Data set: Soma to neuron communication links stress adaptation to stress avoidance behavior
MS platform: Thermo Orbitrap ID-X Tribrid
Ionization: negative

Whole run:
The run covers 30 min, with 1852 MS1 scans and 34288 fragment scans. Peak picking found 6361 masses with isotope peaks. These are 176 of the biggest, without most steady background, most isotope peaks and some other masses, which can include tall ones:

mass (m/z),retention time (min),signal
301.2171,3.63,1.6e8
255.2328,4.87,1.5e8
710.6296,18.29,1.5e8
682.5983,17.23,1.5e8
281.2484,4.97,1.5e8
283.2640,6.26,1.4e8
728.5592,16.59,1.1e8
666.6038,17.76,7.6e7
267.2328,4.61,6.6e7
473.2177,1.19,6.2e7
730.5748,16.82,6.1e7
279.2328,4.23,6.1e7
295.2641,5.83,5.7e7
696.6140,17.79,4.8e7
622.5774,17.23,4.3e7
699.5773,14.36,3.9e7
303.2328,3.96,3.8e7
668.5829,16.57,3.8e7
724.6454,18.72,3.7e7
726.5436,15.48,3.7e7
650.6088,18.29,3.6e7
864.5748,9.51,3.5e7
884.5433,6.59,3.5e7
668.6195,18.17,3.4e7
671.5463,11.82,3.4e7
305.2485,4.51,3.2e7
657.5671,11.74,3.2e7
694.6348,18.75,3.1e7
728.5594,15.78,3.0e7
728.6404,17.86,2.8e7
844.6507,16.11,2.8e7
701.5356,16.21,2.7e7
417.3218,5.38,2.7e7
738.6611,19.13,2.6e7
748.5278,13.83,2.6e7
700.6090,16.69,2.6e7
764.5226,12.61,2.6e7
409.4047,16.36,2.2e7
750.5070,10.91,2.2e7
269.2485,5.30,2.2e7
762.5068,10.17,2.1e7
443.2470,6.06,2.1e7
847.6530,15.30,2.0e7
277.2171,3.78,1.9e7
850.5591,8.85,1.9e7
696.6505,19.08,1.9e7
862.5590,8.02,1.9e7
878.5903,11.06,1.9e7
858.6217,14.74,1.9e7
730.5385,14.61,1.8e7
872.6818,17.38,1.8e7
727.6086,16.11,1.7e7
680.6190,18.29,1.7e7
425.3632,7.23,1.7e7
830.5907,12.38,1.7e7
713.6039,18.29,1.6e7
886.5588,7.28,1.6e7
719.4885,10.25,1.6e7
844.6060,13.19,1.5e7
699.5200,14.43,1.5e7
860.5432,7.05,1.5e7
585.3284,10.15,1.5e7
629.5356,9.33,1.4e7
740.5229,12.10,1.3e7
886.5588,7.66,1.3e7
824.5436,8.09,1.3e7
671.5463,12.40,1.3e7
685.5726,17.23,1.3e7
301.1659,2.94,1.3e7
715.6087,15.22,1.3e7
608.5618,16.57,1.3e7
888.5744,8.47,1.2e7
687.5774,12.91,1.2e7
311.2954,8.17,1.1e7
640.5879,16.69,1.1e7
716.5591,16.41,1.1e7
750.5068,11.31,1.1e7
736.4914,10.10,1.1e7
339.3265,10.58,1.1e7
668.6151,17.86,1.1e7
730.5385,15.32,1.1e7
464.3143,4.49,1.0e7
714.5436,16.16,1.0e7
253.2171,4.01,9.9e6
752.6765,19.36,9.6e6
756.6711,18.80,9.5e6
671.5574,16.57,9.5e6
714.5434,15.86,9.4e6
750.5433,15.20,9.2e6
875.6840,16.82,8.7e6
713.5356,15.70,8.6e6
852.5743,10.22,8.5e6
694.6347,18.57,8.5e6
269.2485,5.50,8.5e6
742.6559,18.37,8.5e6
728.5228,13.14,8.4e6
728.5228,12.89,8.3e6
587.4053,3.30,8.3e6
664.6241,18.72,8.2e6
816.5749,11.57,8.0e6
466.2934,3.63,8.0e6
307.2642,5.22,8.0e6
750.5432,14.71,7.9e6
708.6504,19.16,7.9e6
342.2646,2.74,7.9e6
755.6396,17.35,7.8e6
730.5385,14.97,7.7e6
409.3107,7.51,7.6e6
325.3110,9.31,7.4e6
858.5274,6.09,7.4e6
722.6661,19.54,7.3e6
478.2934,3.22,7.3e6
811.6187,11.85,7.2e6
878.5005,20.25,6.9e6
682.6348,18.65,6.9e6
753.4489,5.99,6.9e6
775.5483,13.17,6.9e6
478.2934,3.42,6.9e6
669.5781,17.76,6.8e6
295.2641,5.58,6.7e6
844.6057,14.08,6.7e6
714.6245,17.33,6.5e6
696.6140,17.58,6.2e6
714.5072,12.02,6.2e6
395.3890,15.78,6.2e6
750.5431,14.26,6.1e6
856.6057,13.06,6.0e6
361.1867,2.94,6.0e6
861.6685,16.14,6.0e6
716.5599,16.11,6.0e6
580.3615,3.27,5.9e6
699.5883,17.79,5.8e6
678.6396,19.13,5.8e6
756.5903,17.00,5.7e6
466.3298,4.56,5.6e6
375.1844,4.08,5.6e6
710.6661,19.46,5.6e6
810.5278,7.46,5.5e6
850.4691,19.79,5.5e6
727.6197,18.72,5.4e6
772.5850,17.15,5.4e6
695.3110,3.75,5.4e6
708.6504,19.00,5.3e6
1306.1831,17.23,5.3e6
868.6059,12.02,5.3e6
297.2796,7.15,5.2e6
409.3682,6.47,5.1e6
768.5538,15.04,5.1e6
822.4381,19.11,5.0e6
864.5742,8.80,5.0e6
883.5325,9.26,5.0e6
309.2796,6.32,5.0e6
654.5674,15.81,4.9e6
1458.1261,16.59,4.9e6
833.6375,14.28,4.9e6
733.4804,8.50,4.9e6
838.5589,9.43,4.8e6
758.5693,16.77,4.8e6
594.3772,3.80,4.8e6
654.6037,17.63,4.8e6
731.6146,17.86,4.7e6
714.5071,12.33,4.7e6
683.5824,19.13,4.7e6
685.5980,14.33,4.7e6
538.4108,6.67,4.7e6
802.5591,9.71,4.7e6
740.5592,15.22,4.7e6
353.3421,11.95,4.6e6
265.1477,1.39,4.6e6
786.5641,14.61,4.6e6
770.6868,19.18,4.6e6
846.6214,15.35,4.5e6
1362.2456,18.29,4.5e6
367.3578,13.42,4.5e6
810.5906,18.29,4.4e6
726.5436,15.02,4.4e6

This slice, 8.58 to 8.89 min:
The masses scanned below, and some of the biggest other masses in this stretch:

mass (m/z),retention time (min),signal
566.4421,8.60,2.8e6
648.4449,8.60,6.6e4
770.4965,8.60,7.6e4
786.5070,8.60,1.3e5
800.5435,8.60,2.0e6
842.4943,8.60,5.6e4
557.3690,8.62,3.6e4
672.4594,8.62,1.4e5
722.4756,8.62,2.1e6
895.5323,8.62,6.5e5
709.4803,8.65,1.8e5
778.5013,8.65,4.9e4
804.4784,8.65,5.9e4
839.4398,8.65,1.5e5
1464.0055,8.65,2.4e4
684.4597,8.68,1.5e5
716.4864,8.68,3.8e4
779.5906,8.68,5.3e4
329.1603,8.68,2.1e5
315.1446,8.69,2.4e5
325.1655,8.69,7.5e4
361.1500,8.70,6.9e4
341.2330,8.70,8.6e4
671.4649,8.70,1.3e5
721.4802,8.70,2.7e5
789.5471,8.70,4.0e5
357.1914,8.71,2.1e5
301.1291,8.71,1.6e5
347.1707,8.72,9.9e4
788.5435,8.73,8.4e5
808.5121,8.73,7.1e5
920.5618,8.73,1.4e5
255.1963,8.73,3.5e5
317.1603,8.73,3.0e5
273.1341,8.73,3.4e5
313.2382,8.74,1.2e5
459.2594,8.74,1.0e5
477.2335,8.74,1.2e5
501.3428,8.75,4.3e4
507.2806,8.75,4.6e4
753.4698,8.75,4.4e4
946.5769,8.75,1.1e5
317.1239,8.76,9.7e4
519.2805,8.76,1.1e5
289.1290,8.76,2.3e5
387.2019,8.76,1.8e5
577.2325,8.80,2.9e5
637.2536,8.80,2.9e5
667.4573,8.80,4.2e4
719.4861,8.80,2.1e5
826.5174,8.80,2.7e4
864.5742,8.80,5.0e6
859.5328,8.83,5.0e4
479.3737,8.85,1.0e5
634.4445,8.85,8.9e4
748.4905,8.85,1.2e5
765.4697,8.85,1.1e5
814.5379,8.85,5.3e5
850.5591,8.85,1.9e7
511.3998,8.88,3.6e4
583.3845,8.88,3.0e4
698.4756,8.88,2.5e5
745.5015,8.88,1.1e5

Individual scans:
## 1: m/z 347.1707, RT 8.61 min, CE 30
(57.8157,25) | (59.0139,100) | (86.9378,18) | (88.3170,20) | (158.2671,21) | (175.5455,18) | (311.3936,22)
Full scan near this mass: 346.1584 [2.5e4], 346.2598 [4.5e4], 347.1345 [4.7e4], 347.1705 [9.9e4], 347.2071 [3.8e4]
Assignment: Composition C16H27O8-; not identified further. A better scan would help confirm this. Some main peaks are unassigned, so the spectrum may be mixed. The spectrum may be mixed.

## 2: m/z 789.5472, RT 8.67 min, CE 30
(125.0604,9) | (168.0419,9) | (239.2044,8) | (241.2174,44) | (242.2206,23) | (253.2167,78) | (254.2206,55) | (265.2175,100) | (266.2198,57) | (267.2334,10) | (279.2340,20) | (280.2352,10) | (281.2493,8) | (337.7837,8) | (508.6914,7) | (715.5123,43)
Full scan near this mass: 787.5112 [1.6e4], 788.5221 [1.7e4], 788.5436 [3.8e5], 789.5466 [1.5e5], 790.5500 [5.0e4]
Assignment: Lipid PC 32:2 (C40H76NO8P, [M+CH3COO]-); chains and positions are not fixed. What was isolated is the M+1 isotope of that ion. Confidence 0.91.

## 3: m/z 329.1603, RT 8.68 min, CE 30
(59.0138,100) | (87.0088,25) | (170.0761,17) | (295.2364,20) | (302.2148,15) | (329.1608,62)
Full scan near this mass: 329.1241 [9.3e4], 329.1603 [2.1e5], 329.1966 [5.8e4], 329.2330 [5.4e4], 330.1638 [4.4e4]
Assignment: Best ion formula, uncertain: C16H25O7-. Confidence 0.64. The spectrum may be mixed.
Fragment ions: m/z 59.0138 C2H3O2-; m/z 87.0088 C3H3O3-; m/z 329.1608 C16H25O7- precursor

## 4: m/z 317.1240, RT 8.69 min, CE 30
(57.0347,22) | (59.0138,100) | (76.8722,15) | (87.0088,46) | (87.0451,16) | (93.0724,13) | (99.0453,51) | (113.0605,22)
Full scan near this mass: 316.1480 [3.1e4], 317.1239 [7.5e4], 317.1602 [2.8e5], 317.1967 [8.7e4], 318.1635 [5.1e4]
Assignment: Best ion formula, uncertain: C14H21O8-. Confidence 0.57. The spectrum may be mixed.
Fragment ions: m/z 57.0347 C3H5O-; m/z 59.0138 C2H3O2-; m/z 87.0088 C3H3O3-; m/z 87.0451 C4H7O2-; m/z 99.0453 C5H7O2-; m/z 113.0605 C6H9O2-

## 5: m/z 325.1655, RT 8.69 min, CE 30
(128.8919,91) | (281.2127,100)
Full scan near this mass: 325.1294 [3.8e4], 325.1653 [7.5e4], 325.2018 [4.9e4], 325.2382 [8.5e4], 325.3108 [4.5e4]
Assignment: Best ion formula, uncertain: C17H25O6-. This ion alone may not settle the call. The spectrum may be mixed.

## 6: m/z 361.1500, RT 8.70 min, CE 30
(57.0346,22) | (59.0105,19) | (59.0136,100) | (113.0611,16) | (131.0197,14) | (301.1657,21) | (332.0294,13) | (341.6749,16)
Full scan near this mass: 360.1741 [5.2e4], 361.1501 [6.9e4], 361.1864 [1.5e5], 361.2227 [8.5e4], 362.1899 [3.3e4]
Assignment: Composition C16H25O9-; not identified further. A better scan would help confirm this. Confidence 0.95. The spectrum may be mixed.
Fragment ions: m/z 57.0346 C3H5O-; m/z 59.0136 C2H3O2-; m/z 113.0611 C6H9O2-

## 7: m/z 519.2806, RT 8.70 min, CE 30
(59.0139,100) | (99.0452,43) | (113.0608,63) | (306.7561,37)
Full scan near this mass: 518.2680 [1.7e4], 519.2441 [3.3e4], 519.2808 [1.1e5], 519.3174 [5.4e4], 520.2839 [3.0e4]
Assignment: Best ion formula, uncertain: C25H43O11-. Confidence 0.72.
Fragment ions: m/z 59.0139 C2H3O2-; m/z 99.0452 C5H7O2-; m/z 113.0608 C6H9O2-

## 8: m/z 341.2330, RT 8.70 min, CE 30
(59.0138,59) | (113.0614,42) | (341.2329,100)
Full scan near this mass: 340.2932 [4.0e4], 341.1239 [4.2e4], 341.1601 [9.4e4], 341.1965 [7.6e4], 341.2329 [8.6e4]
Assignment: Composition C19H33O5-; not identified further. A better scan would help confirm this. Confidence 0.91. The spectrum may be mixed.
Fragment ions: m/z 59.0138 C2H3O2-; m/z 113.0614 C6H9O2-; m/z 341.2329 C19H33O5- precursor

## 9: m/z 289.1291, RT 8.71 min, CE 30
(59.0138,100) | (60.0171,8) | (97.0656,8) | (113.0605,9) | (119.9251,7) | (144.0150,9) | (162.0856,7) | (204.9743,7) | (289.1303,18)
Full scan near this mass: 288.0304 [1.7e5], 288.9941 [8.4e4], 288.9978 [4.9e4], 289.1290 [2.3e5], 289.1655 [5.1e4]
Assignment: Best ion formula, uncertain: C13H21O7-. Confidence 0.80. The spectrum may be mixed.
Fragment ions: m/z 59.0138 C2H3O2-; m/z 97.0656 C6H9O- (loss of C7H12O6); m/z 113.0605 C6H9O2- (loss of C7H12O5); m/z 289.1303 C13H21O7- precursor

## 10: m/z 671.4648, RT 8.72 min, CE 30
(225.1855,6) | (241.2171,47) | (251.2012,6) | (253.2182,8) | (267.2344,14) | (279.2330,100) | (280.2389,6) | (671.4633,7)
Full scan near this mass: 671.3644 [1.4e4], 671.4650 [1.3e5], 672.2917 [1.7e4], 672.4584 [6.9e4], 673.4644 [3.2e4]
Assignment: Tentatively CCCCCC=CCC=CCCCCCCCC(=O)OC(COC(=O)CCCCCCCCCCCCCC)COP(=O)(O)OC or a related isomer (C37H69O8P, [M-H]-). Confidence 0.52.
Candidates for C37H69O8P [M-H]-, with the chance of each: CCCCCC=CCC=CCCCCCCCC(=O)OC(COC(=O)CCCCCCCCCCCCCC)COP(=O)(O)OC 0.36; CCCCCCC=CCCCCCCCC(=O)OCC(COP(=O)(O)OC)OC(=O)CCCCCCCC=CCCCCCCC 0.03; CCCCCC=CCC=CCCCCCCCC(=O)OCC(COP(=O)(O)OC)OC(=O)CCCCCCCCCCCCCC (in silico) 0.03; other 0.58
Fragment ions: m/z 225.1855 C14H25O2-; m/z 241.2171 C15H29O2-; m/z 251.2012 C16H27O2-; m/z 253.2182 C16H29O2-; m/z 279.2330 C18H31O2-; m/z 671.4633 C37H68O8P- precursor

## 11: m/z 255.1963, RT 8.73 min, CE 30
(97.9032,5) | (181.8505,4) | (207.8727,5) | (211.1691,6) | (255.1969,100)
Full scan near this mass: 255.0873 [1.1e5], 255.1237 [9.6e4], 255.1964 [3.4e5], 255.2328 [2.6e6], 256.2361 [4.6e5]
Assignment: Best ion formula, uncertain: C15H27O3-. A better scan would help confirm this. The spectrum may be mixed.

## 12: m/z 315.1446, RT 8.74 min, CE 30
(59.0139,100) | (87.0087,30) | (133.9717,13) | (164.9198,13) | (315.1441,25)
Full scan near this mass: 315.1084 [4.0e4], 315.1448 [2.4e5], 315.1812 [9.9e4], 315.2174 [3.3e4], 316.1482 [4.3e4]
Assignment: Composition C15H23O7-; not identified further. A better scan would help confirm this. Confidence 0.93.
Fragment ions: m/z 59.0139 C2H3O2-; m/z 87.0087 C3H3O3-; m/z 315.1441 C15H23O7- precursor

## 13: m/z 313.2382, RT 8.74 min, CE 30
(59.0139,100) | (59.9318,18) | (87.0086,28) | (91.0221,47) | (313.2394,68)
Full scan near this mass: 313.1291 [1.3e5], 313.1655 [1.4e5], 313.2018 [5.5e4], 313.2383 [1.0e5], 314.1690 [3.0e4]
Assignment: Best ion formula, uncertain: C18H33O4-. Confidence 0.57. The spectrum may be mixed.
Fragment ions: m/z 59.0139 C2H3O2-; m/z 87.0086 C3H3O3-; m/z 313.2394 C18H33O4- precursor

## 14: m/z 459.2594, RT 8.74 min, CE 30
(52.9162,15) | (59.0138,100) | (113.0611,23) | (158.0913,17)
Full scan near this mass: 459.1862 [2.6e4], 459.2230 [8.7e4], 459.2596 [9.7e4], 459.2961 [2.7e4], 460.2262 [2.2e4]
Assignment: Best ion formula, uncertain: C23H39O9-. A better scan would help confirm this. Confidence 0.83. The spectrum may be mixed.
Fragment ions: m/z 59.0138 C2H3O2-; m/z 113.0611 C6H9O2-

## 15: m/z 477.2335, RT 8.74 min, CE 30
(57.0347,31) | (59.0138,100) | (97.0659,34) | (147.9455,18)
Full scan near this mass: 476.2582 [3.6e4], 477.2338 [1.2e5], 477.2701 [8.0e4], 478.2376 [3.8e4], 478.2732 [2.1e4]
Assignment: Best ion formula, uncertain: C22H37O11-. Confidence 0.57. The spectrum may be mixed.
Fragment ions: m/z 57.0347 C3H5O-; m/z 59.0138 C2H3O2-; m/z 97.0659 C6H9O-

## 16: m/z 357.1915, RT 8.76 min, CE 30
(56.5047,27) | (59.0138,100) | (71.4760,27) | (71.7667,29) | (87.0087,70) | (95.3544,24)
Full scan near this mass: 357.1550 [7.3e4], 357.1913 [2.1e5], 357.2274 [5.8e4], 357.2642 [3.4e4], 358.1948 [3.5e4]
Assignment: Composition C18H29O7-; not identified further. Confidence 0.97.
Fragment ions: m/z 59.0138 C2H3O2-; m/z 87.0087 C3H3O3-

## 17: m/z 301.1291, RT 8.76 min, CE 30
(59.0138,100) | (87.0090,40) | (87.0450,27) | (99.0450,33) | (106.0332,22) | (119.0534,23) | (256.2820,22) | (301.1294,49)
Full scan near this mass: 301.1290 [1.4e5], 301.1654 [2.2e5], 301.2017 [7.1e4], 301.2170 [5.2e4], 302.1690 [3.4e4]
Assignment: Composition C14H21O7-; not identified further. Confidence 0.99.
Fragment ions: m/z 59.0138 C2H3O2-; m/z 87.0090 C3H3O3-; m/z 87.0450 C4H7O2-; m/z 99.0450 C5H7O2-; m/z 301.1294 C14H21O7- precursor

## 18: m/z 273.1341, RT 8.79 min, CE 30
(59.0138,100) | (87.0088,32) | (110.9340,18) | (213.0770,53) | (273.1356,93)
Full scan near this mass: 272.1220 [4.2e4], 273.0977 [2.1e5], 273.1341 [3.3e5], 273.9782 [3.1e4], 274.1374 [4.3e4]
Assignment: Composition C13H21O6-; not identified further. Confidence 0.99.
Fragment ions: m/z 59.0138 C2H3O2-; m/z 87.0088 C3H3O3- (loss of C10H18O3); m/z 213.0770 C10H13O5- (loss of C3H8O); m/z 273.1356 C13H21O6- precursor

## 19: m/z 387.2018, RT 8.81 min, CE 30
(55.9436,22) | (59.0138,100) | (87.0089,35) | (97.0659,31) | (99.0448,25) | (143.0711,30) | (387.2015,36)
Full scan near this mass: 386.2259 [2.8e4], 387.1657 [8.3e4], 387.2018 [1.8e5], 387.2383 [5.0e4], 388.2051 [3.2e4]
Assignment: Composition C19H31O8-; not identified further. Confidence 0.99.
Fragment ions: m/z 59.0138 C2H3O2-; m/z 87.0089 C3H3O3-; m/z 97.0659 C6H9O-; m/z 99.0448 C5H7O2-; m/z 143.0711 C7H11O3-; m/z 387.2015 C19H31O8- precursor

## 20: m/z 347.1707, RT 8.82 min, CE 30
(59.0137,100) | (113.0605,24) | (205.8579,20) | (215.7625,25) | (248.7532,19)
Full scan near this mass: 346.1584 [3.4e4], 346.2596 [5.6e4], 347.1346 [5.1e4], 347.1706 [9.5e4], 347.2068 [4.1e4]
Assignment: Composition C16H27O8-; not identified further. Confidence 0.94.
Fragment ions: m/z 59.0137 C2H3O2-; m/z 113.0605 C6H9O2-

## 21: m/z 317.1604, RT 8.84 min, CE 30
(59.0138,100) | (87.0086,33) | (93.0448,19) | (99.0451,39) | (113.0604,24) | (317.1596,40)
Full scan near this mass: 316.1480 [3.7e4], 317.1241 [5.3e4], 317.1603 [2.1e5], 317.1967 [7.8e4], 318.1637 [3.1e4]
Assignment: Composition C15H25O7-; not identified further. Confidence 0.98.
Fragment ions: m/z 59.0138 C2H3O2-; m/z 87.0086 C3H3O3-; m/z 99.0451 C5H7O2-; m/z 113.0604 C6H9O2-; m/z 317.1596 C15H25O7- precursor

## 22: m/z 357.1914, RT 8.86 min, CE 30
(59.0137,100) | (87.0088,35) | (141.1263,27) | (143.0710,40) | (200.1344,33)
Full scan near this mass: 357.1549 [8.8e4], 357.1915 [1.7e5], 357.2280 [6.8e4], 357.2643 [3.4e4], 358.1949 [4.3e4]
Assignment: Composition C18H29O7-; not identified further. Confidence 0.91.
Fragment ions: m/z 59.0137 C2H3O2-; m/z 87.0088 C3H3O3-; m/z 143.0710 C7H11O3-

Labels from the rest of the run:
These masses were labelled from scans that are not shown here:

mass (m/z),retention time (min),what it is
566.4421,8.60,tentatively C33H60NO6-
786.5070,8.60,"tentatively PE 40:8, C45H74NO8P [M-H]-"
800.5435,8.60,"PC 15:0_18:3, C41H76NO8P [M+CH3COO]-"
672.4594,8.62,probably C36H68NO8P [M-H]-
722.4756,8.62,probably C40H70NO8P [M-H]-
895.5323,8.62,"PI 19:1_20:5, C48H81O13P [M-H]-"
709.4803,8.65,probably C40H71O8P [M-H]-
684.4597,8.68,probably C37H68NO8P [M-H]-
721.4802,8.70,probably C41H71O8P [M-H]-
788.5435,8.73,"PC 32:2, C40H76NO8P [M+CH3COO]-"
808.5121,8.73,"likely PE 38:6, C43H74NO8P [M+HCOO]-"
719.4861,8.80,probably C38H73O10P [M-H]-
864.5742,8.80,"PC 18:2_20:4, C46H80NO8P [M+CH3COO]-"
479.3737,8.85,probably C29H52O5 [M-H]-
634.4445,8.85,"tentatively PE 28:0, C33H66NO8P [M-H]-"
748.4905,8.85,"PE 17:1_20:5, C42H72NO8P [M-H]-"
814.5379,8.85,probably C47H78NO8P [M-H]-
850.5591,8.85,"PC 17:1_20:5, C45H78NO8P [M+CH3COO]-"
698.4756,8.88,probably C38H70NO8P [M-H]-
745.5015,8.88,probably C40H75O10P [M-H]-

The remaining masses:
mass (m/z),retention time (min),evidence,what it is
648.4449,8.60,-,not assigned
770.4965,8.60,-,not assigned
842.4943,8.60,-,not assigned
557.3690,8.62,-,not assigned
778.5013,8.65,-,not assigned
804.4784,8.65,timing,probably [M-H+CH3COONa]- of the molecule that gives 722.4756 (C40H70NO8P)
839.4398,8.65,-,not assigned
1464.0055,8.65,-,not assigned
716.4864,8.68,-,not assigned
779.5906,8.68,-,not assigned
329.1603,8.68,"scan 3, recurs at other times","tentatively C16H25O7- (the spectrum may be mixed) (perhaps background, or a peak's tail)"
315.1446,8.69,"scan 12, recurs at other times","probably C15H23O7- (perhaps background, or a peak's tail)"
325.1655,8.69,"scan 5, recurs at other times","tentatively C17H25O6- (the spectrum may be mixed) (perhaps background, or a peak's tail)"
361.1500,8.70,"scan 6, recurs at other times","probably C16H25O9- (the spectrum may be mixed) (perhaps background, or a peak's tail)"
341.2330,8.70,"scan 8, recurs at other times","probably C19H33O5- (the spectrum may be mixed) (perhaps background, or a peak's tail)"
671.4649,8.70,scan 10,"tentatively CCCCCC=CCC=CCCCCCCCC(=O)OC(COC(=O)CCCCCCCCCCCCCC)COP(=O)(O)OC or an isomer, C37H69O8P [M-H]-"
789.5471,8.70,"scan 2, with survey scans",probably an isotope peak of 788.5435
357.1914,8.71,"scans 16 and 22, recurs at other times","C18H29O7- (perhaps background, or a peak's tail)"
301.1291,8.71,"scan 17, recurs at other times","C14H21O7- (perhaps background, or a peak's tail)"
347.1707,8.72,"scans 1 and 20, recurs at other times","probably C16H27O8- (the spectrum may be mixed) (perhaps background, or a peak's tail)"
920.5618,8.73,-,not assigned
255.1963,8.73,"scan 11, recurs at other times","tentatively C15H27O3- (the spectrum may be mixed) (perhaps background, or a peak's tail)"
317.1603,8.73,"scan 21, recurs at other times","C15H25O7- (perhaps background, or a peak's tail)"
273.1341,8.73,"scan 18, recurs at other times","C13H21O6- (perhaps background, or a peak's tail)"
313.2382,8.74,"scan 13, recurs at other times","tentatively C18H33O4- (the spectrum may be mixed) (perhaps background, or a peak's tail)"
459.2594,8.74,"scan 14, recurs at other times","tentatively C23H39O9- (the spectrum may be mixed) (perhaps background, or a peak's tail)"
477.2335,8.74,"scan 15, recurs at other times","tentatively C22H37O11- (the spectrum may be mixed) (perhaps background, or a peak's tail)"
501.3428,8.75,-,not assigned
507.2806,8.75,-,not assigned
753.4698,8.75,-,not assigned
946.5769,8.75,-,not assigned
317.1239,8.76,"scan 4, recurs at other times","tentatively C14H21O8- (the spectrum may be mixed) (perhaps background, or a peak's tail)"
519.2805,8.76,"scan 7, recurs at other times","tentatively C25H43O11- (perhaps background, or a peak's tail)"
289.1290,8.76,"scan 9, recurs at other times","tentatively C13H21O7- (the spectrum may be mixed) (perhaps background, or a peak's tail)"
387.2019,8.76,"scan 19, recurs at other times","C19H31O8- (perhaps background, or a peak's tail)"
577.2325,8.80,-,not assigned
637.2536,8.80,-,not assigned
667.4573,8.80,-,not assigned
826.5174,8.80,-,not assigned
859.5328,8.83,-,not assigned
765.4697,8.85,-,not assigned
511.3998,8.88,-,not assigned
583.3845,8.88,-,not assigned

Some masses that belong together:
- At 8.62 min, 2 masses probably come from one molecule, C40H70NO8P: 722.4756 [M-H]- and 804.4784 [M-H+CH3COONa]-.